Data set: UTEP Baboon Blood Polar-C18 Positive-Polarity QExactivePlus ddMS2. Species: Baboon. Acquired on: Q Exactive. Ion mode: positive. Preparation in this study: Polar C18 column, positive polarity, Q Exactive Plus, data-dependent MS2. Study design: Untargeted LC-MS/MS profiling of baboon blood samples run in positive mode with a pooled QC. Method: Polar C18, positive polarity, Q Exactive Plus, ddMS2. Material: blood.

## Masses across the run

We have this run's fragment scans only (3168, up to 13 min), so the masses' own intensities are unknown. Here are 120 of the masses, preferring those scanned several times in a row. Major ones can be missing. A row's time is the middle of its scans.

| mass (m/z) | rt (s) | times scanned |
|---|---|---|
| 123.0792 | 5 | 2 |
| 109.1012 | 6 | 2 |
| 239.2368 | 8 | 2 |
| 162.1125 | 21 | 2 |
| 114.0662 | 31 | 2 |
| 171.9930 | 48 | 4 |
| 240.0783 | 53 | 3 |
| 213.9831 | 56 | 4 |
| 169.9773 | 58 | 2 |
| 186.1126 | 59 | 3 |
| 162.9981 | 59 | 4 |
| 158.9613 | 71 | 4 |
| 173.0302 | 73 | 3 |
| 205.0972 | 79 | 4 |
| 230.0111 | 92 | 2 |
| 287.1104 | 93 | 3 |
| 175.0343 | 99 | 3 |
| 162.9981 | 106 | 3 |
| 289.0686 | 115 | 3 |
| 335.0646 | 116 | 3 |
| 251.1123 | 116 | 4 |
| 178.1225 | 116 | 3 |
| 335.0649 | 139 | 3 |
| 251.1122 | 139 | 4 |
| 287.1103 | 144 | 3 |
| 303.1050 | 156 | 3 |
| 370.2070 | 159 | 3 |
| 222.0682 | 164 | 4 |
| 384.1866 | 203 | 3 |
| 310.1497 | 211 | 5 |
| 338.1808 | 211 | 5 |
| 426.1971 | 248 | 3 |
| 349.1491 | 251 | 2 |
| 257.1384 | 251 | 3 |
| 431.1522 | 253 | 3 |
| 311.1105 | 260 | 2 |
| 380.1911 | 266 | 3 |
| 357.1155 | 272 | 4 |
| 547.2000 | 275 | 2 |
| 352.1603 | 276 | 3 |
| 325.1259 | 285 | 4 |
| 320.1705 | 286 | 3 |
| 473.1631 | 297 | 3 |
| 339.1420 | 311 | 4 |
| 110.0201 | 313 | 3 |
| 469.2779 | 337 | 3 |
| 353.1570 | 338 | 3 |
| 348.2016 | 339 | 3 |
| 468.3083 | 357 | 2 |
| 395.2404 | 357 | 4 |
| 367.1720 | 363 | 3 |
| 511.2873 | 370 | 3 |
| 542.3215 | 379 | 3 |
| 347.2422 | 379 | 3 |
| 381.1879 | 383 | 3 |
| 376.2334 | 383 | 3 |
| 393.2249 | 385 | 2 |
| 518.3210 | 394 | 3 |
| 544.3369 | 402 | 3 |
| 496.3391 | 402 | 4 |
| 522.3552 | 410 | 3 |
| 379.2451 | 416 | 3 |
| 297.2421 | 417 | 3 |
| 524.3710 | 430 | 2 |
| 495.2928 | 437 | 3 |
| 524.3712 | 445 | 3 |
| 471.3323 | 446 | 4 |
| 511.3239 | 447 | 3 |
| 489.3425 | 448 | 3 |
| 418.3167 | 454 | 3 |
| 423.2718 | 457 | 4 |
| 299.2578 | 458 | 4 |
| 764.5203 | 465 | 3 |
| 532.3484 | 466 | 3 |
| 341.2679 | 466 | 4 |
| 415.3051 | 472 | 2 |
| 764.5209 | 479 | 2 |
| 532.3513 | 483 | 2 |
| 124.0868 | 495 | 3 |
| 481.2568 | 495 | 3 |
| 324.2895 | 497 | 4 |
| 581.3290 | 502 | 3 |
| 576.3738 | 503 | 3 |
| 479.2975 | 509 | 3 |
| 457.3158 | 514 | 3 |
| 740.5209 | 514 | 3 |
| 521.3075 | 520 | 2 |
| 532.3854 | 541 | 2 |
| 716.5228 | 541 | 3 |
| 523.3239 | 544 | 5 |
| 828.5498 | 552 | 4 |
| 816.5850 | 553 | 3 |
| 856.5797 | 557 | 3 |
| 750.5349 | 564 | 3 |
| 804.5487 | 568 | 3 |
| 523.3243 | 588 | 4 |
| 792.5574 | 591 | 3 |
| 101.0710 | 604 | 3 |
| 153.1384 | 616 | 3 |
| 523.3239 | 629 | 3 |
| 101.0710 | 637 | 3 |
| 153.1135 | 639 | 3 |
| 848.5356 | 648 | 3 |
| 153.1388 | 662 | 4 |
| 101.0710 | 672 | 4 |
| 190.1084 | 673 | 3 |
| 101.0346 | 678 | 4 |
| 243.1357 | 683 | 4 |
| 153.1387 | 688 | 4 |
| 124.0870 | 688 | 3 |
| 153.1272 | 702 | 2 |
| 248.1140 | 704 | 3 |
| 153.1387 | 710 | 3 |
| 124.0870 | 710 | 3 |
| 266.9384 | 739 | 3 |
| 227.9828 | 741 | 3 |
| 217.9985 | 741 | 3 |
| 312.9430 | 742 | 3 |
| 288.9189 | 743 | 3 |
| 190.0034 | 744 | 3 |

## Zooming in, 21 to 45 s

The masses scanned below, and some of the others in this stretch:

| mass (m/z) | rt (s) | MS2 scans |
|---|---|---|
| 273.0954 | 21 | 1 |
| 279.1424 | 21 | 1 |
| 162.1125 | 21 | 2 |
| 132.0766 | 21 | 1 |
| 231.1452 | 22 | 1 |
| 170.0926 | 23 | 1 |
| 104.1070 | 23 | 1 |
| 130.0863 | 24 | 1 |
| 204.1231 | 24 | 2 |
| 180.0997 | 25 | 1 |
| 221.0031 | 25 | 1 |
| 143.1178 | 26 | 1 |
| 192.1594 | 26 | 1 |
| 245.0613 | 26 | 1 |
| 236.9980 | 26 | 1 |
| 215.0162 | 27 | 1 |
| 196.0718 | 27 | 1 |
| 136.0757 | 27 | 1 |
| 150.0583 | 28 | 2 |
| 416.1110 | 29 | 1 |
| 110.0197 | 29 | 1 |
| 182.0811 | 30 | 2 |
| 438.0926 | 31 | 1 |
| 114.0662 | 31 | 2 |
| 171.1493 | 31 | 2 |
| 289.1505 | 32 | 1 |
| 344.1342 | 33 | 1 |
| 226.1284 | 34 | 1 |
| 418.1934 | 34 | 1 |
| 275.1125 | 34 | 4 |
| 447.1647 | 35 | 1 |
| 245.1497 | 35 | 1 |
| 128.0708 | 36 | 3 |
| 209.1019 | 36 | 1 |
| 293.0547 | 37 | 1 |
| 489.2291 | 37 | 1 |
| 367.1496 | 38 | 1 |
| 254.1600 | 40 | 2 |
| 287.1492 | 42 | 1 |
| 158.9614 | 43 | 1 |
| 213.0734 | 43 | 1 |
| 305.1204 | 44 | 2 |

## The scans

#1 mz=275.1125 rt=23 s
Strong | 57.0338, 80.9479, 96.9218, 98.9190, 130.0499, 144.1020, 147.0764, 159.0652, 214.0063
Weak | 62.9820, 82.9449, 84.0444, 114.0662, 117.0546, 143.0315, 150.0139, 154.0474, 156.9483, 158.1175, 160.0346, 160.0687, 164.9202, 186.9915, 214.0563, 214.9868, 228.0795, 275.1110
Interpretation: Best ion formula, uncertain: C12H19O7+. The call may need more than this one scan. Much of the strong signal is not assigned to this ion.

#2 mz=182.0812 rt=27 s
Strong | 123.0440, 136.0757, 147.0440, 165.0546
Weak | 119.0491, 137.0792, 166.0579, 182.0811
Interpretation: Putatively Tyrosine (C9H11NO3, [M+H]+): NC(Cc1ccc(O)cc1)C(=O)O.
Fragment ions: 119.0491: C8H7O+ loss of CH5NO2; 123.0440: C7H7O2+ loss of C2H5NO; 136.0757: C8H10NO+ loss of CH2O2; 147.0440: C9H7O2+ loss of H2O + NH3; 165.0546: C9H9O3+ loss of NH3; 182.0811: C9H12NO3+ precursor

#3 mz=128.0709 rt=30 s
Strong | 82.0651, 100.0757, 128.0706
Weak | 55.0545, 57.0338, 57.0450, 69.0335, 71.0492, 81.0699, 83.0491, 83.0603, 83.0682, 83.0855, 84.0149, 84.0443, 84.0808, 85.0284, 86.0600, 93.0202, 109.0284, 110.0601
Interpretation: Composition C6H10NO2+; not identified further.
Fragment ions: 55.0545: C4H7+ loss of C2H3NO2; 57.0338: C3H5O+ loss of C3H5NO; 69.0335: C4H5O+ loss of C2H5NO; 71.0492: C4H7O+ loss of C2H3NO; 82.0651: C5H8N+ loss of CH2O2; 83.0491: C5H7O+ loss of CH3NO; 84.0443: C4H6NO+ loss of C2H4O; 84.0808: C5H10N+ loss of CO2; 85.0284: C4H5O2+ loss of C2H5N; 86.0600: C4H8NO+ loss of C2H2O; 100.0757: C5H10NO+ loss of CO; 110.0601: C6H8NO+ loss of H2O; 128.0706: C6H10NO2+ precursor

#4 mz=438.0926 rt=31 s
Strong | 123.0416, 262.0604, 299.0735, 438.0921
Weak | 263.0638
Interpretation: Best ion formula, uncertain: C18H22ClNNaO8+. Another ion of the same compound would help confirm this.
Fragment ions: 123.0416: C5H8NaO2+; 262.0604: C12H14ClNNaO2+ loss of C6H8O6; 299.0735: C11H16NaO8+ loss of C7H6ClN; 438.0921: C18H22ClNNaO8+ precursor

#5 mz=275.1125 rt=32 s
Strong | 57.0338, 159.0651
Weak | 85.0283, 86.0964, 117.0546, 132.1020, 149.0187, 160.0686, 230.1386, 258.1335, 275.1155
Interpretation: Fragments with one fitting formula: 159.0651 C7H11O4+, 117.0546 C5H9O3+, 86.0964 C5H12N+, 57.0338 C3H5O+. Formula candidates: C12H19O7+ 0.47. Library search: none.

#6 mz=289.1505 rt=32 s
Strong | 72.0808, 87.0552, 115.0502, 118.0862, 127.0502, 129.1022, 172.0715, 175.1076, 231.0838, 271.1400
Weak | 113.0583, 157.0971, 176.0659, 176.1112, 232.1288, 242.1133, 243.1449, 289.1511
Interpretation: C11H21N4O5+; most likely C11H20N4O5 as [M+H]+. No structure assigned. Class: Polypeptides.
Structure candidates for C11H20N4O5 [M+H]+, most likely first: CC(C)C(NC(=O)CNC(=O)CNC(=O)CN)C(=O)O (in silico), p=22%; none of these, p=78%
Fragment ions: 72.0808: C4H10N+; 87.0552: C3H7N2O+; 115.0502: C4H7N2O2+ loss of C7H14N2O3; 118.0862: C5H12NO2+ loss of C6H9N3O3; 127.0502: C5H7N2O2+ loss of C6H14N2O3; 129.1022: C6H13N2O+ loss of C5H8N2O4; 157.0971: C7H13N2O2+ loss of C4H8N2O3; 172.0715: C6H10N3O3+ loss of C5H11NO2; 175.1076: C7H15N2O3+ loss of C4H6N2O2; 176.0659: C5H10N3O4+ loss of C6H11NO; 232.1288: C9H18N3O4+ loss of C2H3NO; 242.1133: C10H16N3O4+ loss of CH5NO; 243.1449: C10H19N4O3+ loss of CH2O2; 271.1400: C11H19N4O4+ loss of H2O; 289.1511: C11H21N4O5+ precursor

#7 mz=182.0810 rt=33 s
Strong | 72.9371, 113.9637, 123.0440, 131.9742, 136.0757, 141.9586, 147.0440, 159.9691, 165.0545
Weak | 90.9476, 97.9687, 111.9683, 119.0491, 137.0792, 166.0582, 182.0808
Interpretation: Composition C9H12NO3+; not identified further. Much of the strong signal is not assigned to this ion.

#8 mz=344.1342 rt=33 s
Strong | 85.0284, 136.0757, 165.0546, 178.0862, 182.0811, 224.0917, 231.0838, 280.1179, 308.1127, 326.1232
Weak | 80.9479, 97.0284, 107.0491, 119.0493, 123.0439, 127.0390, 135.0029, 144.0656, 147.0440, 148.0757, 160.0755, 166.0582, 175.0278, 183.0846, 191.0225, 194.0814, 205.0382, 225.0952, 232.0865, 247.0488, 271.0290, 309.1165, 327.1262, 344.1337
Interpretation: C15H22NO8+; most likely C15H21NO8 as [M+H]+. No structure assigned.
Structure candidates for C15H21NO8 [M+H]+, most likely first: O=C(O)C(Cc1ccc(O)cc1)NC1OC(CO)C(O)C(O)C1O, p=10%; N-Fructosyl tyrosine, O=C(O)C(Cc1ccc(O)cc1)NCC1(O)OC(CO)C(O)C1O, p=8%; N-(1-deoxy-fructopyranos-1-yl)-tyrosine betaine, O=C(O)C(Cc1ccc(O)cc1)NCC1(O)OCC(O)C(O)C1O, p=8%; O=C(O)C(Cc1ccc(O)cc1)NC1(CO)OC(CO)C(O)C1O, p=5%; O=CC(NC(Cc1ccc(O)cc1)C(=O)O)C(O)C(O)C(O)CO (in silico), p=3%; none of these, p=66%
Fragment ions: 85.0284: C4H5O2+; 97.0284: C5H5O2+; 107.0491: C7H7O+; 119.0493: C8H7O+; 123.0439: C7H7O2+; 127.0390: C6H7O3+; 136.0757: C8H10NO+; 144.0656: C6H10NO3+; 147.0440: C9H7O2+ loss of C6H15NO6; 148.0757: C9H10NO+ loss of C6H12O7; 160.0755: C10H10NO+ loss of C5H12O7; 165.0546: C9H9O3+ loss of C6H13NO5; 178.0862: C10H12NO2+ loss of C5H10O6; 182.0811: C9H12NO3+ loss of C6H10O5; 194.0814: C10H12NO3+ loss of C5H10O5; 224.0917: C11H14NO4+ loss of C4H8O4; 280.1179: C14H18NO5+ loss of CH2O2 + H2O; 308.1127: C15H18NO6+ loss of 2 H2O; 326.1232: C15H20NO7+ loss of H2O; 344.1337: C15H22NO8+ precursor

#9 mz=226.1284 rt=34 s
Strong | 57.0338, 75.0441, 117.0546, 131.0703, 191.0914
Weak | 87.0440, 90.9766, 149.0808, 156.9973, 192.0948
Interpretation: Composition C8H20NO6+; not identified further.
Fragment ions: 57.0338: C3H5O+; 75.0441: C3H7O2+ loss of C5H13NO4; 87.0440: C4H7O2+; 117.0546: C5H9O3+; 131.0703: C6H11O3+; 149.0808: C6H13O4+ loss of C2H7NO2; 191.0914: C8H15O5+ loss of H2O + NH3

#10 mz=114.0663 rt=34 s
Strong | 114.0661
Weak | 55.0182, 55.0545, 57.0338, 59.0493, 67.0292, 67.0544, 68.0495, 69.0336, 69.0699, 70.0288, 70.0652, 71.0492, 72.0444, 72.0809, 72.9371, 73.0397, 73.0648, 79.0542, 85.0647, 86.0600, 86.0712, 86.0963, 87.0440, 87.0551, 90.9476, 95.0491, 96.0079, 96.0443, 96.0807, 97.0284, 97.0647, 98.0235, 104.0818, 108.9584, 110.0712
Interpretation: C4H8N3O+; most likely C4H7N3O as [M+H]+. No structure assigned.

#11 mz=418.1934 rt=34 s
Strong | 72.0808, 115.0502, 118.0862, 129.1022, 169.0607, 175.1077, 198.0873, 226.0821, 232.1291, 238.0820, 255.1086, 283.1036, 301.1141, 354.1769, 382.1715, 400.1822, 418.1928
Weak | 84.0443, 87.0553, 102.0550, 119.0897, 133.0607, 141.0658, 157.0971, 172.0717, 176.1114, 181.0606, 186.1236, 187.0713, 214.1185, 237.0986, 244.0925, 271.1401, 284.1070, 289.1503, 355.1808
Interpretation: C16H28N5O8+; most likely C16H27N5O8 as [M+H]+. No structure assigned. Class: Polypeptides.
Structure candidates for C16H27N5O8 [M+H]+, most likely first: CC(C)C(NC(=O)CNC(=O)CNC(=O)CNC(=O)C(N)CCC(=O)O)C(=O)O (in silico), p=21%; none of these, p=79%
Fragment ions: 72.0808: C4H10N+; 84.0443: C4H6NO+; 87.0553: C3H7N2O+; 102.0550: C4H8NO2+; 115.0502: C4H7N2O2+; 118.0862: C5H12NO2+; 129.1022: C6H13N2O+; 133.0607: C4H9N2O3+; 141.0658: C6H9N2O2+; 157.0971: C7H13N2O2+; 169.0607: C7H9N2O3+; 172.0717: C6H10N3O3+; 175.1077: C7H15N2O3+; 181.0606: C8H9N2O3+; 186.1236: C8H16N3O2+; 187.0713: C7H11N2O4+; 198.0873: C8H12N3O3+; 214.1185: C9H16N3O3+; 226.0821: C9H12N3O4+ loss of C7H16N2O4; 232.1291: C9H18N3O4+ loss of C7H10N2O4; 237.0986: C10H13N4O3+ loss of C6H15NO5; 238.0820: C10H12N3O4+ loss of C6H16N2O4; 244.0925: C9H14N3O5+ loss of C7H14N2O3; 255.1086: C10H15N4O4+ loss of C6H13NO4; 271.1401: C11H19N4O4+ loss of C5H9NO4; 283.1036: C11H15N4O5+ loss of C5H13NO3; 289.1503: C11H21N4O5+ loss of C5H7NO3; 301.1141: C11H17N4O6+ loss of C5H11NO2; 354.1769: C15H24N5O5+ loss of CH2O2 + H2O; 382.1715: C16H24N5O6+ loss of 2 H2O; 400.1822: C16H26N5O7+ loss of H2O; 418.1928: C16H28N5O8+ precursor

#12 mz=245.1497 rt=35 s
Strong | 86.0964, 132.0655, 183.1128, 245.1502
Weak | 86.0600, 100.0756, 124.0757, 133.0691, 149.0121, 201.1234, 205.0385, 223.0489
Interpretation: C11H21N2O4+; most likely C11H20N2O4 as [M+H]+. No structure assigned. Class: Carboxylic acids and derivatives.
Structure candidates for C11H20N2O4 [M+H]+, most likely first: CC(C)CC(N)C(=O)N1CC(O)CC1C(=O)O, p=21%; isoleucyl-hydroxyproline, CCC(C)C(N)C(=O)N1CC(O)CC1C(=O)O, p=16%; none of these, p=63%
Fragment ions: 86.0600: C4H8NO+ loss of C7H13NO3; 86.0964: C5H12N+ loss of C6H9NO4; 100.0756: C5H10NO+ loss of C6H11NO3; 124.0757: C7H10NO+ loss of C4H11NO3; 132.0655: C5H10NO3+ loss of C6H11NO; 183.1128: C9H15N2O2+ loss of C2H6O2; 201.1234: C9H17N2O3+ loss of C2H4O; 245.1502: C11H21N2O4+ precursor

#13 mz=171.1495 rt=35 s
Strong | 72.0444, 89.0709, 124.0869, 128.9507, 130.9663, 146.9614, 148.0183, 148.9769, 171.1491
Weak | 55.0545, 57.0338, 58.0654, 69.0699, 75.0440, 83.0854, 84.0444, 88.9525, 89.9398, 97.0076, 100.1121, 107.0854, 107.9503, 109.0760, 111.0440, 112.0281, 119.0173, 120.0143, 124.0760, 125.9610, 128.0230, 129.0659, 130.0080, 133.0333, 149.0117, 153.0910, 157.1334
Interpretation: Composition C9H19N2O+; not identified further. A better scan would help confirm this.

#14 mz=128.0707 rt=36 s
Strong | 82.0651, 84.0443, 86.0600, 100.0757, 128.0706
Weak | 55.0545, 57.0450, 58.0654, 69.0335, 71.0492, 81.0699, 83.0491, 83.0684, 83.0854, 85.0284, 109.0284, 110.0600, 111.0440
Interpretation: Composition C6H10NO2+; not identified further.
Fragment ions: 55.0545: C4H7+ loss of C2H3NO2; 58.0654: C3H8N+ loss of C3H2O2; 69.0335: C4H5O+ loss of C2H5NO; 71.0492: C4H7O+ loss of C2H3NO; 82.0651: C5H8N+ loss of CH2O2; 83.0491: C5H7O+ loss of CH3NO; 84.0443: C4H6NO+ loss of C2H4O; 85.0284: C4H5O2+ loss of C2H5N; 86.0600: C4H8NO+ loss of C2H2O; 100.0757: C5H10NO+ loss of CO; 110.0600: C6H8NO+ loss of H2O; 111.0440: C6H7O2+ loss of NH3; 128.0706: C6H10NO2+ precursor

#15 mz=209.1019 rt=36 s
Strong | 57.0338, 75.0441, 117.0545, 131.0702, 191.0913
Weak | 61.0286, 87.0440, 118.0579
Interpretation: C8H17O6+; most likely C8H16O6 as [M+H]+. No structure assigned. Class: Glycerolipids.
Fragment ions: 57.0338: C3H5O+ loss of C5H12O5; 61.0286: C2H5O2+ loss of C6H12O4; 75.0441: C3H7O2+ loss of C5H10O4; 87.0440: C4H7O2+ loss of C4H10O4; 117.0545: C5H9O3+ loss of C3H8O3; 131.0702: C6H11O3+ loss of C2H6O3; 191.0913: C8H15O5+ loss of H2O

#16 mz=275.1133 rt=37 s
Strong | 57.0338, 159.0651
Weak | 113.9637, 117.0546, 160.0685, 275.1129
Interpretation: Fragments with one fitting formula: 159.0651 C7H11O4+, 117.0546 C5H9O3+, 57.0338 C3H5O+. Formula candidates: C12H19O7+ 0.19. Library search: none.

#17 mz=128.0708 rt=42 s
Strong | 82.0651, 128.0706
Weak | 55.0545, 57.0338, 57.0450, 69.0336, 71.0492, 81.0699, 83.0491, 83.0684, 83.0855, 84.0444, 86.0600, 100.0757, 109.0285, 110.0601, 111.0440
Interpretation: Composition C6H10NO2+; not identified further. Class: Carboxylic acids and derivatives.
Fragment ions: 55.0545: C4H7+ loss of C2H3NO2; 57.0338: C3H5O+ loss of C3H5NO; 69.0336: C4H5O+ loss of C2H5NO; 71.0492: C4H7O+ loss of C2H3NO; 82.0651: C5H8N+ loss of CH2O2; 83.0491: C5H7O+ loss of CH3NO; 84.0444: C4H6NO+ loss of C2H4O; 86.0600: C4H8NO+ loss of C2H2O; 100.0757: C5H10NO+ loss of CO; 110.0601: C6H8NO+ loss of H2O; 111.0440: C6H7O2+ loss of NH3; 128.0706: C6H10NO2+ precursor

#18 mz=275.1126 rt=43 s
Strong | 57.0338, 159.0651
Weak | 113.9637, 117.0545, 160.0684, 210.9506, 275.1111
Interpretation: Formula candidates: C12H19O7+ 0.76. If right, neutral C12H18O7, [M+H]+. If C12H19O7+: assigned product ions: 159.0651 C7H11O4+, 117.0545 C5H9O3+, 57.0338 C3H5O+. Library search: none.

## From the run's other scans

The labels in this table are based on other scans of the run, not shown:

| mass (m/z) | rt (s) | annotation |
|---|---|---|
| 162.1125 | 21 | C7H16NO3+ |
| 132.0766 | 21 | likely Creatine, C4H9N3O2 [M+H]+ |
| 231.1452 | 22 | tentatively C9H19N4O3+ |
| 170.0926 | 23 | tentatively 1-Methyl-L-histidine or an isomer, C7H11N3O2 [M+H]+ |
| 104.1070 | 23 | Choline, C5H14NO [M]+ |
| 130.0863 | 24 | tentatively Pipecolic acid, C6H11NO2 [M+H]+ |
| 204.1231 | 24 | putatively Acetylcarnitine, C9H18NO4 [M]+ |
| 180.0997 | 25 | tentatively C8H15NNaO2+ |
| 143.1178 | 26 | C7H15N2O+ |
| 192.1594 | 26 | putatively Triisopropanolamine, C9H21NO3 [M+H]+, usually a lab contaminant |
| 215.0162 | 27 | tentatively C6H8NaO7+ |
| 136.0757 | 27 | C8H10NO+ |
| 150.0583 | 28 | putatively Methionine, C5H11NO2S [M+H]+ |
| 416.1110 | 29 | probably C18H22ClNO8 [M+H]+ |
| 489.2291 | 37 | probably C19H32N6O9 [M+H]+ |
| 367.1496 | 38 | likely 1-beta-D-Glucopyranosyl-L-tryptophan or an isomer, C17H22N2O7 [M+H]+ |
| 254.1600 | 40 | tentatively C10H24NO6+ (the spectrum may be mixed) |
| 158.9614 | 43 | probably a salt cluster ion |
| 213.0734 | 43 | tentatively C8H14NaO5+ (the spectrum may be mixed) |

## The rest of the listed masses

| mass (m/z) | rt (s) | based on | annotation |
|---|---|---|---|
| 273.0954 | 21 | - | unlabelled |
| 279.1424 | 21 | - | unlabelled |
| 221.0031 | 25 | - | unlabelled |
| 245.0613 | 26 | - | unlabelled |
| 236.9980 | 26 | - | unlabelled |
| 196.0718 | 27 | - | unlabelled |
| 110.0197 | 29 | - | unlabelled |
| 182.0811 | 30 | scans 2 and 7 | putatively Tyrosine, C9H11NO3 [M+H]+ |
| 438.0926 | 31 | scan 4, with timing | probably [M+Na]+ of the molecule that gives 416.1110 (C18H22ClNO8) |
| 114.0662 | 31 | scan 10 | probably C4H7N3O [M+H]+ |
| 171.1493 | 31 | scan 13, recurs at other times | probably C9H19N2O+ (perhaps background, or a peak's tail) |
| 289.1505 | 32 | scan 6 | probably C11H20N4O5 [M+H]+ |
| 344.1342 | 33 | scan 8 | probably C15H21NO8 [M+H]+ |
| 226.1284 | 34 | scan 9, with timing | probably [M+NH4]+ of the molecule that gives 209.1019 (C8H16O6) |
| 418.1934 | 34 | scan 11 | probably C16H27N5O8 [M+H]+ |
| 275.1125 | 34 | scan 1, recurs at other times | tentatively C12H19O7+ (the spectrum may be mixed) (perhaps background, or a peak's tail) |
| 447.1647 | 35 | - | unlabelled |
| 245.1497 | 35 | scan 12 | probably C11H20N2O4 [M+H]+ |
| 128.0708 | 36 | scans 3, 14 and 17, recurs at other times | C6H10NO2+ (perhaps background, or a peak's tail) |
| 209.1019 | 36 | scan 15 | probably C8H16O6 [M+H]+ |
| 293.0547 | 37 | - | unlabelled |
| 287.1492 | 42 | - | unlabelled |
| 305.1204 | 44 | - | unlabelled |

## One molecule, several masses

- At 29 s, 2 masses probably come from one molecule, C18H22ClNO8: 416.1110 [M+H]+ and 438.0926 [M+Na]+.
- At 36 s, 2 masses probably come from one molecule, C8H16O6: 209.1019 [M+H]+ and 226.1284 [M+NH4]+.